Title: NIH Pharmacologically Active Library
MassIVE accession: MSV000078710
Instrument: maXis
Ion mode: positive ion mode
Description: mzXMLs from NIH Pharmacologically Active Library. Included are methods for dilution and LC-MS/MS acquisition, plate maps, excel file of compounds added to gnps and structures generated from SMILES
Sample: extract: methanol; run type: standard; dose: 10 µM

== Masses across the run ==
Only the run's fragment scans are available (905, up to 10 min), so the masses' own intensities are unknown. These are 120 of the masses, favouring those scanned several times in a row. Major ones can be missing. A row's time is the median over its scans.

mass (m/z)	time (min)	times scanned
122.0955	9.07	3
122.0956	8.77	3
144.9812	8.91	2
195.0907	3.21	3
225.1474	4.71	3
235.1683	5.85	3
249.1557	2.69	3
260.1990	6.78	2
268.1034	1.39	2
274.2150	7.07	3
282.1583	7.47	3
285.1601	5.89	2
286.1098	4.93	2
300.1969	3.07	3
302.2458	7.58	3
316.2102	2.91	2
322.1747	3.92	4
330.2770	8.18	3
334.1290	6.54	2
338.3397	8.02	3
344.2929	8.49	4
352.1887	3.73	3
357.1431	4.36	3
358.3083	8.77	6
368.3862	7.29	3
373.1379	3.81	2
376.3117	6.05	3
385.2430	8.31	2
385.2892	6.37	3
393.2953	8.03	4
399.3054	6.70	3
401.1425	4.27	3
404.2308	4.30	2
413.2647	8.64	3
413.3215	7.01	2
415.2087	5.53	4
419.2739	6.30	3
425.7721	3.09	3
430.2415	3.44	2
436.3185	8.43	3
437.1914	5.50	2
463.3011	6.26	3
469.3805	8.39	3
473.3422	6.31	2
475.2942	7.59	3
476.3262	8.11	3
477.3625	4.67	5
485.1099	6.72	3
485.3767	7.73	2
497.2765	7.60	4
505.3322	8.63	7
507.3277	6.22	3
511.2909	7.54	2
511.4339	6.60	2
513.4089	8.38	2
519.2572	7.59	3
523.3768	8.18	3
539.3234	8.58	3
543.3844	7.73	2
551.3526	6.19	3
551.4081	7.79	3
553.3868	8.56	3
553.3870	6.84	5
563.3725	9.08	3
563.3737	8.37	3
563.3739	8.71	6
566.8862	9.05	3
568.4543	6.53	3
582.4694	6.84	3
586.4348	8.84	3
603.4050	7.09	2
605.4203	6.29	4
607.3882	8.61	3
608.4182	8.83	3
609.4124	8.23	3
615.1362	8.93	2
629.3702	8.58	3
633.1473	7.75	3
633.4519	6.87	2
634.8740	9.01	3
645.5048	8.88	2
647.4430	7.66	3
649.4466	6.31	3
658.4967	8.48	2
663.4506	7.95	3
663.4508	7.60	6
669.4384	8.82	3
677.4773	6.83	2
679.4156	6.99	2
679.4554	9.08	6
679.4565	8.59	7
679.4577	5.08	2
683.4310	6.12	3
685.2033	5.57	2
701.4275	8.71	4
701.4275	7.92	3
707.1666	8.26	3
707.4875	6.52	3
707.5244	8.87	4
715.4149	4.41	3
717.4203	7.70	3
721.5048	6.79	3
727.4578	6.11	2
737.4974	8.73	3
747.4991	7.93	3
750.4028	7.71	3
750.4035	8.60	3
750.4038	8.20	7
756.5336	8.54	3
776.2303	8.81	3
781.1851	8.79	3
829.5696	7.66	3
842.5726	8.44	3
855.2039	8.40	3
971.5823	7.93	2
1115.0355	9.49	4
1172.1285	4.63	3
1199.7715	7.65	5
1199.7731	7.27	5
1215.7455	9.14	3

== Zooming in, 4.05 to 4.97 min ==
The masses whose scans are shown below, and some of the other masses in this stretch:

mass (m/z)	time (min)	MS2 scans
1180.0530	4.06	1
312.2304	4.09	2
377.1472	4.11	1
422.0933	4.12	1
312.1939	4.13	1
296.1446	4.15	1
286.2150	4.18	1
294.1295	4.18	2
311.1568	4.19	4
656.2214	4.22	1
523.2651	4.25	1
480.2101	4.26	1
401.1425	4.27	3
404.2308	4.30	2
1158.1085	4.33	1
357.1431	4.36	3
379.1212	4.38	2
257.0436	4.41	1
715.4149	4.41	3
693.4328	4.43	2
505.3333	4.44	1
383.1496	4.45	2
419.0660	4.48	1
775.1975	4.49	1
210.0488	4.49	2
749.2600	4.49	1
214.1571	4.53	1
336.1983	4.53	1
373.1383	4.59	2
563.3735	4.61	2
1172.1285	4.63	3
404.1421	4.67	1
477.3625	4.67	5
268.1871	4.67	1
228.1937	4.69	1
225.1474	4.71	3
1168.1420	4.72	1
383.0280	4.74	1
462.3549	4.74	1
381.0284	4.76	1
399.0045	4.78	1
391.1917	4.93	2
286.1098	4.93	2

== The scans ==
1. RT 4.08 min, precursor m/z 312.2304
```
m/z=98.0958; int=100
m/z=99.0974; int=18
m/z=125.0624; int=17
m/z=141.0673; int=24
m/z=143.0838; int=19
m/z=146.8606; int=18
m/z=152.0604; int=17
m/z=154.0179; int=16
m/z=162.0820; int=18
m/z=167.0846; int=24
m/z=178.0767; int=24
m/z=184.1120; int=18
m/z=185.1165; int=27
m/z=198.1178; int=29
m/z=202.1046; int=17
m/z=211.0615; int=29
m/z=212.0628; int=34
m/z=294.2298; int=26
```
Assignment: [M+H]+ of C21H29NO; best candidate, uncertain: biperiden, OC(CCN1CCCCC1)(c1ccccc1)C1CC2C=CC1C2. Some main peaks are unassigned, so the spectrum may be mixed.

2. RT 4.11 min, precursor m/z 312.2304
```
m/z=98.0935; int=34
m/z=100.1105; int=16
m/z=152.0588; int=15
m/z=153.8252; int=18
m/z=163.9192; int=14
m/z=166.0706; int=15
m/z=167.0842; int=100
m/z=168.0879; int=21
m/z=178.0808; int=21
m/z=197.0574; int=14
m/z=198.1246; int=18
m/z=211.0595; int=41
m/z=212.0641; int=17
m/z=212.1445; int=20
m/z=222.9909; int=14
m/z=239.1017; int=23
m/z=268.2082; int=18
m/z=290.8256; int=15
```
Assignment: Tentative composition C21H30NO+. This scan alone may not settle the call. Some main peaks are unassigned, so the spectrum may be mixed.

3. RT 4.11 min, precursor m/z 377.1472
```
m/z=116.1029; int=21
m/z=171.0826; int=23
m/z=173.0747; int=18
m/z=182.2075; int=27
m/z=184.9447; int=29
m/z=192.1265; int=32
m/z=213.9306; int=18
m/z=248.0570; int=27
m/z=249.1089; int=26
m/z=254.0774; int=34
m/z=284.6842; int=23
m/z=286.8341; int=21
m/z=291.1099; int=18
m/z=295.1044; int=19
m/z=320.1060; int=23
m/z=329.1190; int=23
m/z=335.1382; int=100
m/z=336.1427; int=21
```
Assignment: Tentative composition C22H21N2O4+. This scan alone may not settle the call.

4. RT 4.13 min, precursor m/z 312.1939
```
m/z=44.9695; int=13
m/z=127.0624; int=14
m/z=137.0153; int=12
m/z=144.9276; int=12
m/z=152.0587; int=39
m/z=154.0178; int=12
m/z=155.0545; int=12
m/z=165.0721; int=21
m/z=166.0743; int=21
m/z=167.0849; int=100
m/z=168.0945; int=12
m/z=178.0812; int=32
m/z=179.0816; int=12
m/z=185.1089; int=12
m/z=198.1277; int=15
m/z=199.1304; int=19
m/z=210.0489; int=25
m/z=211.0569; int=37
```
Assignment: C20H26NO2+; most likely C20H25NO2 as [M+H]+. No structure assigned. Some main peaks are unassigned, so the spectrum may be mixed.

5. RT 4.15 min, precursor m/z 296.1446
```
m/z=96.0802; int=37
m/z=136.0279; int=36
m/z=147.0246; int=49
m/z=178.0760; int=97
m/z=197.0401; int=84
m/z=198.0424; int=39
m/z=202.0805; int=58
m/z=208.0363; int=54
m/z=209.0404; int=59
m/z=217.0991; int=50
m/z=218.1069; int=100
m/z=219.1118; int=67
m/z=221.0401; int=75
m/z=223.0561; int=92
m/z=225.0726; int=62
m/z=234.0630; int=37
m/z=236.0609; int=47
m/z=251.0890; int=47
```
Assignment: [M+H]+ of C19H21NS; best candidate, uncertain: Dosulepin, CN(C)CCC=C1c2ccccc2CSc2ccccc21. Confidence 0.62.
Fragment ions:
251.0890 = C17H15S+
225.0726 = C15H13S+
223.0561 = C15H11S+
217.0991 = C17H13+
209.0404 = C14H9S+
197.0401 = C13H9S+
147.0246 = C9H7S+
96.0802 = C6H10N+
Candidates for C19H21NS [M+H]+, with the chance of each:
Dosulepin, CN(C)CCC=C1c2ccccc2CSc2ccccc21, p=62%
not listed, p=38%

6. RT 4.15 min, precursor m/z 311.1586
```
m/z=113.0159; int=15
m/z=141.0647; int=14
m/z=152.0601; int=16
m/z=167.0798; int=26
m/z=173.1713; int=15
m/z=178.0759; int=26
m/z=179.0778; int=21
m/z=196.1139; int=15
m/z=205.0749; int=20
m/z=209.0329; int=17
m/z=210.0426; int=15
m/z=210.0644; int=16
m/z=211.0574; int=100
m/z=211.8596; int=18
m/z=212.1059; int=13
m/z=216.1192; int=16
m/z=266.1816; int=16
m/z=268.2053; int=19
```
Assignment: [M+H]+ of C19H22N2S; best candidate, uncertain: Perathiepin, CN1CCN(C2Cc3ccccc3Sc3ccccc32)CC1. Some main peaks are unassigned, so the spectrum may be mixed.

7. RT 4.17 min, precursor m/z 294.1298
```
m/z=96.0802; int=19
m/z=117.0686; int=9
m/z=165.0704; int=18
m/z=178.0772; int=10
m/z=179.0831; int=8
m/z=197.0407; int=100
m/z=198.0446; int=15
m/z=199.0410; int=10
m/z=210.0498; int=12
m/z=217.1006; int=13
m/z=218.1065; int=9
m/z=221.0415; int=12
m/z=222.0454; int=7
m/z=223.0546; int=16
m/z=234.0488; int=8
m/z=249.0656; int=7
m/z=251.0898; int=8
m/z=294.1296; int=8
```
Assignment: Likely pimethixene, CN1CCC(=C2c3ccccc3Sc3ccccc32)CC1 (C19H19NS, [M+H]+). Confidence 0.81. Class: Benzothiazepines.
Fragment ions:
294.1296 = precursor
251.0898 = C17H15S+
223.0546 = C15H11S+
221.0415 = C15H9S+
217.1006 = C17H13+
197.0407 = C13H9S+
179.0831 = C14H11+
165.0704 = C13H9+
117.0686 = C9H9+
96.0802 = C6H10N+
Candidates, with the chance of each:
pimethixene, CN1CCC(=C2c3ccccc3Sc3ccccc32)CC1 as [M+H]+, p=81%
CN1CCC(=C2c3ccccc3C=Cc3sccc32)CC1 as [M+H]+, p=5%
9-(1-methylpiperidin-4-yl)thioxanthen-9-ol, CN1CCC(C2(O)c3ccccc3Sc3ccccc32)CC1 as [M+H-H2O]+, p=4%
not listed, p=10%

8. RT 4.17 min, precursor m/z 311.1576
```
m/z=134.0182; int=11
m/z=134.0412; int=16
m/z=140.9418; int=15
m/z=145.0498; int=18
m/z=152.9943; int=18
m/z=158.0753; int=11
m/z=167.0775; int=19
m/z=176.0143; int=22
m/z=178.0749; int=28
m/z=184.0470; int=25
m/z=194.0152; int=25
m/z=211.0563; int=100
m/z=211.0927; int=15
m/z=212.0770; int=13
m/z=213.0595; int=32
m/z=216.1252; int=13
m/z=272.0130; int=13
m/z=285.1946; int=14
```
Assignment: Likely Perathiepin, CN1CCN(C2Cc3ccccc3Sc3ccccc32)CC1 (C19H22N2S, [M+H]+). Some main peaks are unassigned, so the spectrum may be mixed.

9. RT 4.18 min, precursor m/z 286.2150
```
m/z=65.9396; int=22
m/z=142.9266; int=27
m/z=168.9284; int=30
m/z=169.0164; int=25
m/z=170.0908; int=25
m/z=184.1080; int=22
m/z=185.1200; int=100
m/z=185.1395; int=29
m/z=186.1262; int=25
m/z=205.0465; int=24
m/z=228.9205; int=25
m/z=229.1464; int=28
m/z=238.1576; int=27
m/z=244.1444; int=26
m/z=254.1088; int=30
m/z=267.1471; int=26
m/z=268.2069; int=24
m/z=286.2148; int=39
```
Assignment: Tentative composition C19H28NO+. Some main peaks are unassigned, so the spectrum may be mixed.

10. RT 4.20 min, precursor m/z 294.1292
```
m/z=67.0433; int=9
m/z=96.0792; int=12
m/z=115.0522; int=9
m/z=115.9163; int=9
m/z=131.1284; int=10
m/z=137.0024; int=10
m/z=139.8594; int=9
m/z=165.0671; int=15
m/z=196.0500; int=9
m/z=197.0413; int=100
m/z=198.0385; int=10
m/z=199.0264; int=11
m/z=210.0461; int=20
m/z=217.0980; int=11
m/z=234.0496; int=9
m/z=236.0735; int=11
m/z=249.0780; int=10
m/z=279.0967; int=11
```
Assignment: [M+H]+ of C19H19NS; best candidate, uncertain: pimethixene, CN1CCC(=C2c3ccccc3Sc3ccccc32)CC1. Confidence 0.62.
Fragment ions:
217.0980 = C17H13+
198.0385 = C12H8NS+
197.0413 = C13H9S+
115.0522 = C9H7+
96.0792 = C6H10N+
Candidates for C19H19NS [M+H]+, with the chance of each:
pimethixene, CN1CCC(=C2c3ccccc3Sc3ccccc32)CC1, p=62%
not listed, p=38%

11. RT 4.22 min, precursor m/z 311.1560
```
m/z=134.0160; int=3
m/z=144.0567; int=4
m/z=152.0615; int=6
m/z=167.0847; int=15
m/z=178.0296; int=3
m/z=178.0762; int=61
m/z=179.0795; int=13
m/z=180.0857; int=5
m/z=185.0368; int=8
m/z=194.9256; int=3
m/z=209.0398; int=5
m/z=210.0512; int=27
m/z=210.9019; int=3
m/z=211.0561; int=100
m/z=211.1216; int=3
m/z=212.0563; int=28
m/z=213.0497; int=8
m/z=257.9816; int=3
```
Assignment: [M+H]+ of C19H22N2S; best candidate, uncertain: Perathiepin, CN1CCN(C2Cc3ccccc3Sc3ccccc32)CC1. Confidence 0.57.
Fragment ions:
213.0497 = C12H9N2S+
211.0561 = C14H11S+
209.0398 = C14H9S+
167.0847 = C13H11+
Candidates for C19H22N2S [M+H]+, with the chance of each:
Perathiepin, CN1CCN(C2Cc3ccccc3Sc3ccccc32)CC1, p=57%
not listed, p=43%

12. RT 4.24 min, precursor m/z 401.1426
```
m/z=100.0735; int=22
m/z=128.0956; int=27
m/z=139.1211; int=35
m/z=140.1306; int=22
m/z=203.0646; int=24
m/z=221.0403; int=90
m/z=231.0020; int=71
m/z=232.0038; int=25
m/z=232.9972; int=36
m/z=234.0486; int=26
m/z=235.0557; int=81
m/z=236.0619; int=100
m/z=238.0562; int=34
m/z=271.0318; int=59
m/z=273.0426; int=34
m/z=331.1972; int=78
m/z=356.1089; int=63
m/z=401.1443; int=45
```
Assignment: Ion formula C22H26ClN2OS+; adduct and structure open. Confidence 1.00.
Fragment ions:
401.1443 = precursor
271.0318 = C16H12ClS+
235.0557 = C16H11S+
231.0020 = C13H8ClS+
221.0403 = C15H9S+
139.1211 = C8H15N2+

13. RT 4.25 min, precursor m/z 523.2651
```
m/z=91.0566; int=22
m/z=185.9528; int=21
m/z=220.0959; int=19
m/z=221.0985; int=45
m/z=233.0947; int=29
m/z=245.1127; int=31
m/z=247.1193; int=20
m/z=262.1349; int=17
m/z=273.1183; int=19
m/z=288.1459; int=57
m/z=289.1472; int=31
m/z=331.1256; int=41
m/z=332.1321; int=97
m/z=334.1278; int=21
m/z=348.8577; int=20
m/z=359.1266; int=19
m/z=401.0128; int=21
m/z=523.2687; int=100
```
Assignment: [M+H]+ of C27H34N6O5; best candidate, uncertain: COc1cc2nc(N3CCN(C(=O)OCc4ccccc4)C(C(=O)NC(C)(C)C)C3)nc(N)c2cc1OC. Confidence 0.63.
Fragment ions:
523.2687 = precursor
359.1266 = C23H19O4+
334.1278 = C18H16N5O2+
332.1321 = C15H18N5O4+
273.1183 = C10H17N4O5+
262.1349 = C17H16N3+
233.0947 = C17H13O+
220.0959 = C12H14NO3+
Candidates for C27H34N6O5 [M+H]+, with the chance of each:
COc1cc2nc(N3CCN(C(=O)OCc4ccccc4)C(C(=O)NC(C)(C)C)C3)nc(N)c2cc1OC, p=63%
not listed, p=37%

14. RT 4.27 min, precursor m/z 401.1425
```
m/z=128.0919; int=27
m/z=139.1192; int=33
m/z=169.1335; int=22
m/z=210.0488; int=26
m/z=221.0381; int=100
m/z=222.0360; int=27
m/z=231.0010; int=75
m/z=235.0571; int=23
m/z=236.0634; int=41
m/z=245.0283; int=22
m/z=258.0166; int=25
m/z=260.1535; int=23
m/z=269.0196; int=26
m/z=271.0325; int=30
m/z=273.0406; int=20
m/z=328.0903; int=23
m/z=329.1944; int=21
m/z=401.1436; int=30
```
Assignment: Ion formula C22H26ClN2OS+; adduct and structure open.

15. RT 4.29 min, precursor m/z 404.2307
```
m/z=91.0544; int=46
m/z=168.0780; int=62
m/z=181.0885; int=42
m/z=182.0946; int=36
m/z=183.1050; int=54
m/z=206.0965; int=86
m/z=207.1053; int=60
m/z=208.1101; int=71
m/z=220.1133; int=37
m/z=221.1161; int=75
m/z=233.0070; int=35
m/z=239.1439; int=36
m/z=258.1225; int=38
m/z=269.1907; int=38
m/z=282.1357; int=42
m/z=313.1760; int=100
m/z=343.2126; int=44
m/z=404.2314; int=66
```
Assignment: Likely metergoline, CN1CC(CNC(=O)OCc2ccccc2)CC2c3cccc4c3c(cn4C)CC21 (C25H29N3O2, [M+H]+). Confidence 0.74.
Fragment ions:
404.2314 = precursor
343.2126 = C24H27N2+
269.1907 = C19H25O+
258.1225 = C14H16N3O2+
239.1439 = C17H19O+
220.1133 = C16H14N+
208.1101 = C15H14N+
206.0965 = C15H12N+
182.0946 = C13H12N+
168.0780 = C7H10N3O2+
91.0544 = C7H7+ benzyl/tropylium
Candidates for C25H29N3O2 [M+H]+, with the chance of each:
metergoline, CN1CC(CNC(=O)OCc2ccccc2)CC2c3cccc4c3c(cn4C)CC21, p=74%
CN1CC(CC(N)C(=O)OCc2ccccc2)CC2c3cccc4[nH]cc(c34)CC21, p=5%
not listed, p=21%

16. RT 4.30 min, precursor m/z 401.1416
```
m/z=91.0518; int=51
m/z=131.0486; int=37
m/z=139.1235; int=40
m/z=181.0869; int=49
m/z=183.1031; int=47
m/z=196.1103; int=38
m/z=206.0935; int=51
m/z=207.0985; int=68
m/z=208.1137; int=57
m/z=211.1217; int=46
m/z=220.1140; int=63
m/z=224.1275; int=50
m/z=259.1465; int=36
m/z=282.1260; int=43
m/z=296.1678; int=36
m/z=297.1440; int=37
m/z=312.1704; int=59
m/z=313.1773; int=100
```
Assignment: Tentative composition C22H26ClN2OS+. This scan alone may not settle the call. Confidence 0.83.
Fragment ions:
259.1465 = C20H19+
207.0985 = C10H20ClS+
206.0935 = C15H12N+
196.1103 = C14H14N+
139.1235 = C8H15N2+
131.0486 = C9H7O+

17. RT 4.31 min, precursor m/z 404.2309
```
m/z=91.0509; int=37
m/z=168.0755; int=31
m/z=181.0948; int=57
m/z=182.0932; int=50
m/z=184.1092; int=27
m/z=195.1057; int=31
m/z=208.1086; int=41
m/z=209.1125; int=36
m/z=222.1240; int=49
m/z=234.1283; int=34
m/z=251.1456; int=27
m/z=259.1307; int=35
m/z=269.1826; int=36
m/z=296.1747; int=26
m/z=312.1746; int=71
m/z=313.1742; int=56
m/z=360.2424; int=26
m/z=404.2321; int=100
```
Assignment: Likely metergoline, CN1CC(CNC(=O)OCc2ccccc2)CC2c3cccc4c3c(cn4C)CC21 (C25H29N3O2, [M+H]+). Confidence 0.74.
Fragment ions:
404.2321 = precursor
360.2424 = C24H30N3+
312.1746 = C23H22N+
296.1747 = C18H22N3O+ from *C(=O)NCC1CC2c3cccc4c3c(cn4C)CC2N(C)C1
234.1283 = C17H16N+
222.1240 = C11H16N3O2+
208.1086 = C10H14N3O2+
184.1092 = C8H14N3O2+
182.0932 = C8H12N3O2+
181.0948 = C9H13N2O2+
168.0755 = C7H10N3O2+
91.0509 = C2H7N2O2+
Candidates for C25H29N3O2 [M+H]+, with the chance of each:
metergoline, CN1CC(CNC(=O)OCc2ccccc2)CC2c3cccc4c3c(cn4C)CC21, p=74%
CN1CC(CC(N)C(=O)OCc2ccccc2)CC2c3cccc4[nH]cc(c34)CC21, p=6%
CN1CC(CN(Cc2ccccc2)C(=O)O)CC2c3cccc4c3c(cn4C)CC21, p=4%
CN1CC(C(N)C(=O)OCc2ccccc2)CC2c3cccc4c3c(cn4C)CC21, p=4%
not listed, p=12%

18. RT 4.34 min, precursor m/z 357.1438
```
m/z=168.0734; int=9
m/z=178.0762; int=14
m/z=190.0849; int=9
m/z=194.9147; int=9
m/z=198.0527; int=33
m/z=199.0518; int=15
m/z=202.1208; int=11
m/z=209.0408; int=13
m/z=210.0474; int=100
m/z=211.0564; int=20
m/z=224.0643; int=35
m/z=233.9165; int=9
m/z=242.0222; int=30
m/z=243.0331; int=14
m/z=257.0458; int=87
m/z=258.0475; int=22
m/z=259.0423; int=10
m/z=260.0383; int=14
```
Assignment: [M+H]+ of C20H24N2S2: Methiothepin, CSc1ccc2c(c1)C(N1CCN(C)CC1)Cc1ccccc1S2. Confidence 0.91. Class: Benzothiazepines.
Fragment ions:
257.0458 = C15H13S2+ from *C1Cc2ccccc2Sc2ccc(SC)cc21
211.0564 = C14H11S+
209.0408 = C14H9S+
Candidates for C20H24N2S2 [M+H]+, with the chance of each:
Methiothepin, CSc1ccc2c(c1)C(N1CCN(C)CC1)Cc1ccccc1S2, p=91%
not listed, p=9%

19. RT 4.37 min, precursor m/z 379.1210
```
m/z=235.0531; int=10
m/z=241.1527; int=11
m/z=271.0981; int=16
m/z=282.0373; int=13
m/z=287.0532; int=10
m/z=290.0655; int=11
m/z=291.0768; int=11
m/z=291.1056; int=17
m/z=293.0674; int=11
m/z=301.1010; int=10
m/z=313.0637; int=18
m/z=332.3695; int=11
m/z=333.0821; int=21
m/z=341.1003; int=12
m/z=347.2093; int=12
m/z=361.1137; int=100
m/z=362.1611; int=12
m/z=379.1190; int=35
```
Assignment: [M+H]+ of C17H16F6N2O; best candidate, uncertain: mefloquine, OC(c1cc(C(F)(F)F)nc2c(C(F)(F)F)cccc12)C1CCCCN1. Confidence 0.62.
Fragment ions:
379.1190 = precursor
361.1137 = C17H15F6N2+
333.0821 = C15H11F6N2+
293.0674 = C12H10F5N2O+
291.0768 = C14H12F5O+
282.0373 = C11H6F6NO+
Candidates for C17H16F6N2O [M+H]+, with the chance of each:
mefloquine, OC(c1cc(C(F)(F)F)nc2c(C(F)(F)F)cccc12)C1CCCCN1, p=62%
not listed, p=38%

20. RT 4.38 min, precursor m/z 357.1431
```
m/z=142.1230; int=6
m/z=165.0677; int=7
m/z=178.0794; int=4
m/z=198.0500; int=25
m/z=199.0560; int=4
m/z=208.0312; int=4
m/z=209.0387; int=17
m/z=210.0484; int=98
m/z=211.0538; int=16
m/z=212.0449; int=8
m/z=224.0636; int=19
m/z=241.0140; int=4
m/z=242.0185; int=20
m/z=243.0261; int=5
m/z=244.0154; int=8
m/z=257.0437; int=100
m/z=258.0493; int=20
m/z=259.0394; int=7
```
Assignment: [M+H]+ of C20H24N2S2: Methiothepin, CSc1ccc2c(c1)C(N1CCN(C)CC1)Cc1ccccc1S2. Confidence 0.95.
Fragment ions:
257.0437 = C15H13S2+ from *C1Cc2ccccc2Sc2ccc(SC)cc21
243.0261 = C14H11S2+
241.0140 = C14H9S2+
165.0677 = C13H9+
Candidates for C20H24N2S2 [M+H]+, with the chance of each:
Methiothepin, CSc1ccc2c(c1)C(N1CCN(C)CC1)Cc1ccccc1S2, p=95%
not listed, p=5%

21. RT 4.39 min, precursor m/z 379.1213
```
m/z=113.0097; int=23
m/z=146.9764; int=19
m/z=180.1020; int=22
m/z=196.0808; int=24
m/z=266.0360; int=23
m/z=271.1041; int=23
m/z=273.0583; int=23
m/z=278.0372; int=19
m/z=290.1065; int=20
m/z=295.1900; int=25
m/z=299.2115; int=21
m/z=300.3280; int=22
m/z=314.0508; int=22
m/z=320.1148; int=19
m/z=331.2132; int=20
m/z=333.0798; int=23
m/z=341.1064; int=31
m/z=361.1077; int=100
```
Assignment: Tentative composition C17H17F6N2O+. This scan alone may not settle the call.

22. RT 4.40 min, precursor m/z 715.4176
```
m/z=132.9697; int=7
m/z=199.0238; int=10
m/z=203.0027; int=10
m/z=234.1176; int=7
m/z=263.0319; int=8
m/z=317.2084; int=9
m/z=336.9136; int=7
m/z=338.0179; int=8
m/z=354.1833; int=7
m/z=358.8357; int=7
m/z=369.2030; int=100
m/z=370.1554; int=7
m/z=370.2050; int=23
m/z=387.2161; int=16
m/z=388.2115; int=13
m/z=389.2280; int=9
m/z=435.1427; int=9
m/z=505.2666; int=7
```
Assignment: Tentative composition C42H60NaO8+. Confidence 0.81.
Fragment ions:
199.0238 = C8H7O6+

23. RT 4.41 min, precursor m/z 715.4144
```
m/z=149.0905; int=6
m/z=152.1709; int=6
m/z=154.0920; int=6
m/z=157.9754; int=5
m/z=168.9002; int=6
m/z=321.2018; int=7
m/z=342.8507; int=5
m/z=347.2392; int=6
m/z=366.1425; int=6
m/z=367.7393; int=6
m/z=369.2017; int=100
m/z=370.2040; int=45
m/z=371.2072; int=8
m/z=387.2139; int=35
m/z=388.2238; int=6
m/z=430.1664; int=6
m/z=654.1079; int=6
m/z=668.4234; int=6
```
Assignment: Tentative composition C42H60NaO8+. Confidence 0.72.

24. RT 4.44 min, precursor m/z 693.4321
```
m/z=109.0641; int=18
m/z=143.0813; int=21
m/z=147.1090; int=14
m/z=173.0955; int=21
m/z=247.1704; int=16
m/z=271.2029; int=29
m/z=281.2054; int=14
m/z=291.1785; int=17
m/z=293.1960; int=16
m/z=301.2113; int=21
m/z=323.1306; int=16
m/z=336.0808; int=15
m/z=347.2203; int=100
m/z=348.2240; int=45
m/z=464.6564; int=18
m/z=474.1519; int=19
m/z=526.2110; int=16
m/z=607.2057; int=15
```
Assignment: Tentative composition C42H61O8+. This scan alone may not settle the call. Some main peaks are unassigned, so the spectrum may be mixed.

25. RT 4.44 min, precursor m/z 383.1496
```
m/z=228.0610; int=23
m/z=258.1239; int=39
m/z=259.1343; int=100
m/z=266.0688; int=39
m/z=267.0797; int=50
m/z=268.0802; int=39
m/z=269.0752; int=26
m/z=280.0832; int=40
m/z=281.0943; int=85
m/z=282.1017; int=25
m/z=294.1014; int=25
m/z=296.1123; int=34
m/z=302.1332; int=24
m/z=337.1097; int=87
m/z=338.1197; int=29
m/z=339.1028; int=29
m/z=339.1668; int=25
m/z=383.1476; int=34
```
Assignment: C22H24ClN2O2+; most likely C22H23ClN2O2 as [M+H]+. No structure assigned. Confidence 1.00. Class: Benzazepines.
Fragment ions:
383.1476 = precursor
337.1097 = C20H18ClN2O+
302.1332 = C18H21ClNO+
294.1014 = C19H17ClN+
282.1017 = C18H17ClN+
Candidates for C22H23ClN2O2 [M+H]+, with the chance of each:
CCOC(=O)N1CC=C(C2c3ccc(Cl)cc3CCc3cccnc32)CC1, p=11%
CCOC(=O)N1CCC(=C2c3cc(Cl)ccc3CCc3cccnc32)CC1, p=9%
not listed, p=80%

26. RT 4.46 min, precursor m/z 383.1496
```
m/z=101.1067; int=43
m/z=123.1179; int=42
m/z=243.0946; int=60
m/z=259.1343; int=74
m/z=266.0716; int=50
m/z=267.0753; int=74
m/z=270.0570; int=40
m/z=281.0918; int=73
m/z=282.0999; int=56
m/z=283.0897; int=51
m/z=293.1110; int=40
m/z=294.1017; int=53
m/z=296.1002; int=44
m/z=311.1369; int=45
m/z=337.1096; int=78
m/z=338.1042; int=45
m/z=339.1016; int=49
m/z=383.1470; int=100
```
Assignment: C22H24ClN2O2+; most likely C22H23ClN2O2 as [M+H]+. No structure assigned. Confidence 0.72. Class: Benzazepines.
Fragment ions:
383.1470 = precursor
337.1096 = C20H18ClN2O+
294.1017 = C19H17ClN+
293.1110 = C20H18Cl+
283.0897 = C18H16ClO+
266.0716 = C17H13ClN+
243.0946 = C16H16Cl+
123.1179 = C9H15+
101.1067 = C5H13N2+

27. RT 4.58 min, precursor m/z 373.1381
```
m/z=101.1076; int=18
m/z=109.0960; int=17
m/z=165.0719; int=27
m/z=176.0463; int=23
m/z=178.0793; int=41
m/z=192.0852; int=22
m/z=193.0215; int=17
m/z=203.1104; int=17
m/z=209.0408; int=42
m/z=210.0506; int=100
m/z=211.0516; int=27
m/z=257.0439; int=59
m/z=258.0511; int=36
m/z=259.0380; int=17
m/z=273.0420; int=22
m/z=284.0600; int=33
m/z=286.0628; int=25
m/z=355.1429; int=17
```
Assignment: Tentative composition C20H25N2OS2+. Confidence 0.57.
Fragment ions:
273.0420 = C15H13OS2+
259.0380 = C13H11N2S2+
257.0439 = C15H13S2+
209.0408 = C14H9S+
165.0719 = C10H13S+
101.1076 = C5H13N2+
Candidates for C20H24N2OS2 [M+H]+, with the chance of each:
CSc1ccc2c(c1)C(N1CC[N+](C)([O-])CC1)Cc1ccccc1S2, p=20%
CN1CCN(C2Cc3ccccc3Sc3ccc(S(C)=O)cc32)CC1, p=16%
CSc1ccc2c(c1)C([N+]1([O-])CCN(C)CC1)Cc1ccccc1S2 (in silico), p=3%
not listed, p=61%

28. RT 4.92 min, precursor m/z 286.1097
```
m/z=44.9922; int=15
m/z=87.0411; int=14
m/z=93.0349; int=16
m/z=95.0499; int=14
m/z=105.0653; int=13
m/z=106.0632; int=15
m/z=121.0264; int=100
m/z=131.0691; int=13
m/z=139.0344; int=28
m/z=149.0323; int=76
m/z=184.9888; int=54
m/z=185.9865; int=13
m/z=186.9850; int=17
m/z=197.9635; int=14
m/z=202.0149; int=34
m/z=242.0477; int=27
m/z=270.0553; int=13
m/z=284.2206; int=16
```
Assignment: Tentative composition C13H20NO4S+. Confidence 0.66. Class: Benzene and substituted derivatives.
Fragment ions:
242.0477 = C10H12NO4S+
202.0149 = C7H8NO4S+
185.9865 = C6H4NO4S+
184.9888 = C7H5O4S+
131.0691 = C6H11O3+
121.0264 = C7H5O2+
106.0632 = C7H8N+
95.0499 = C6H7O+
Candidates for C13H19NO4S [M+H]+, with the chance of each:
probenecid, CCCN(CCC)S(=O)(=O)c1ccc(C(=O)O)cc1, p=20%
not listed, p=80%

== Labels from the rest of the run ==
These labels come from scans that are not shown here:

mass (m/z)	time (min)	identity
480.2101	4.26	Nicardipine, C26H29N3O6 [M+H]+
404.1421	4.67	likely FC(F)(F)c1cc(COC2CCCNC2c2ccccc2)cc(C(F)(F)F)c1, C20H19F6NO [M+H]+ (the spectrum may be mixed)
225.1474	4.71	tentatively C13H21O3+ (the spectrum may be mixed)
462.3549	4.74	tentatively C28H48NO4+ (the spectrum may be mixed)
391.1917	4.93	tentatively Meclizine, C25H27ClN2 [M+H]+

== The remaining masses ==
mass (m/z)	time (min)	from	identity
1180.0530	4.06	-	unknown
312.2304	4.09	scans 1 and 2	tentatively biperiden, C21H29NO [M+H]+ (the spectrum may be mixed)
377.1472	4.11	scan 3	tentatively C22H21N2O4+
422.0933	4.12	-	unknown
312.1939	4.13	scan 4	probably C20H25NO2 [M+H]+ (the spectrum may be mixed)
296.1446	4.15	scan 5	tentatively Dosulepin, C19H21NS [M+H]+
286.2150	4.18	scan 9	tentatively C19H28NO+ (the spectrum may be mixed)
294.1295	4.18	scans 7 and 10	likely pimethixene, C19H19NS [M+H]+
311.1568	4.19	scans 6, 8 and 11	likely Perathiepin, C19H22N2S [M+H]+ (the spectrum may be mixed)
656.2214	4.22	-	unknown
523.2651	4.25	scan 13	tentatively COc1cc2nc(N3CCN(C(=O)OCc4ccccc4)C(C(=O)NC(C)(C)C)C3)nc(N)c2cc1OC, C27H34N6O5 [M+H]+
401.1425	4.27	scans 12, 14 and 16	C22H26ClN2OS+
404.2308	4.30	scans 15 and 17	likely metergoline, C25H29N3O2 [M+H]+
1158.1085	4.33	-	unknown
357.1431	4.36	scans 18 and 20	Methiothepin, C20H24N2S2 [M+H]+
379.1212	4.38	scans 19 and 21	tentatively mefloquine, C17H16F6N2O [M+H]+
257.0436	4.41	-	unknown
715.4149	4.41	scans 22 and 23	tentatively C42H60NaO8+
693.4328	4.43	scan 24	tentatively C42H61O8+ (the spectrum may be mixed)
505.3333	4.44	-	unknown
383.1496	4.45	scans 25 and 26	probably C22H23ClN2O2 [M+H]+
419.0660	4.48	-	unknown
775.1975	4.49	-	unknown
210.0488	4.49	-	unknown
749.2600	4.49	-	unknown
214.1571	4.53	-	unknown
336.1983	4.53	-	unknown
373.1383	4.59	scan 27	tentatively C20H25N2OS2+
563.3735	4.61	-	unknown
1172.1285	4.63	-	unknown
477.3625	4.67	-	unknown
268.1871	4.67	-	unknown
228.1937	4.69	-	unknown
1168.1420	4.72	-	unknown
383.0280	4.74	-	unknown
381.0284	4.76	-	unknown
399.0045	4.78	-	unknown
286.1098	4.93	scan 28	tentatively C13H20NO4S+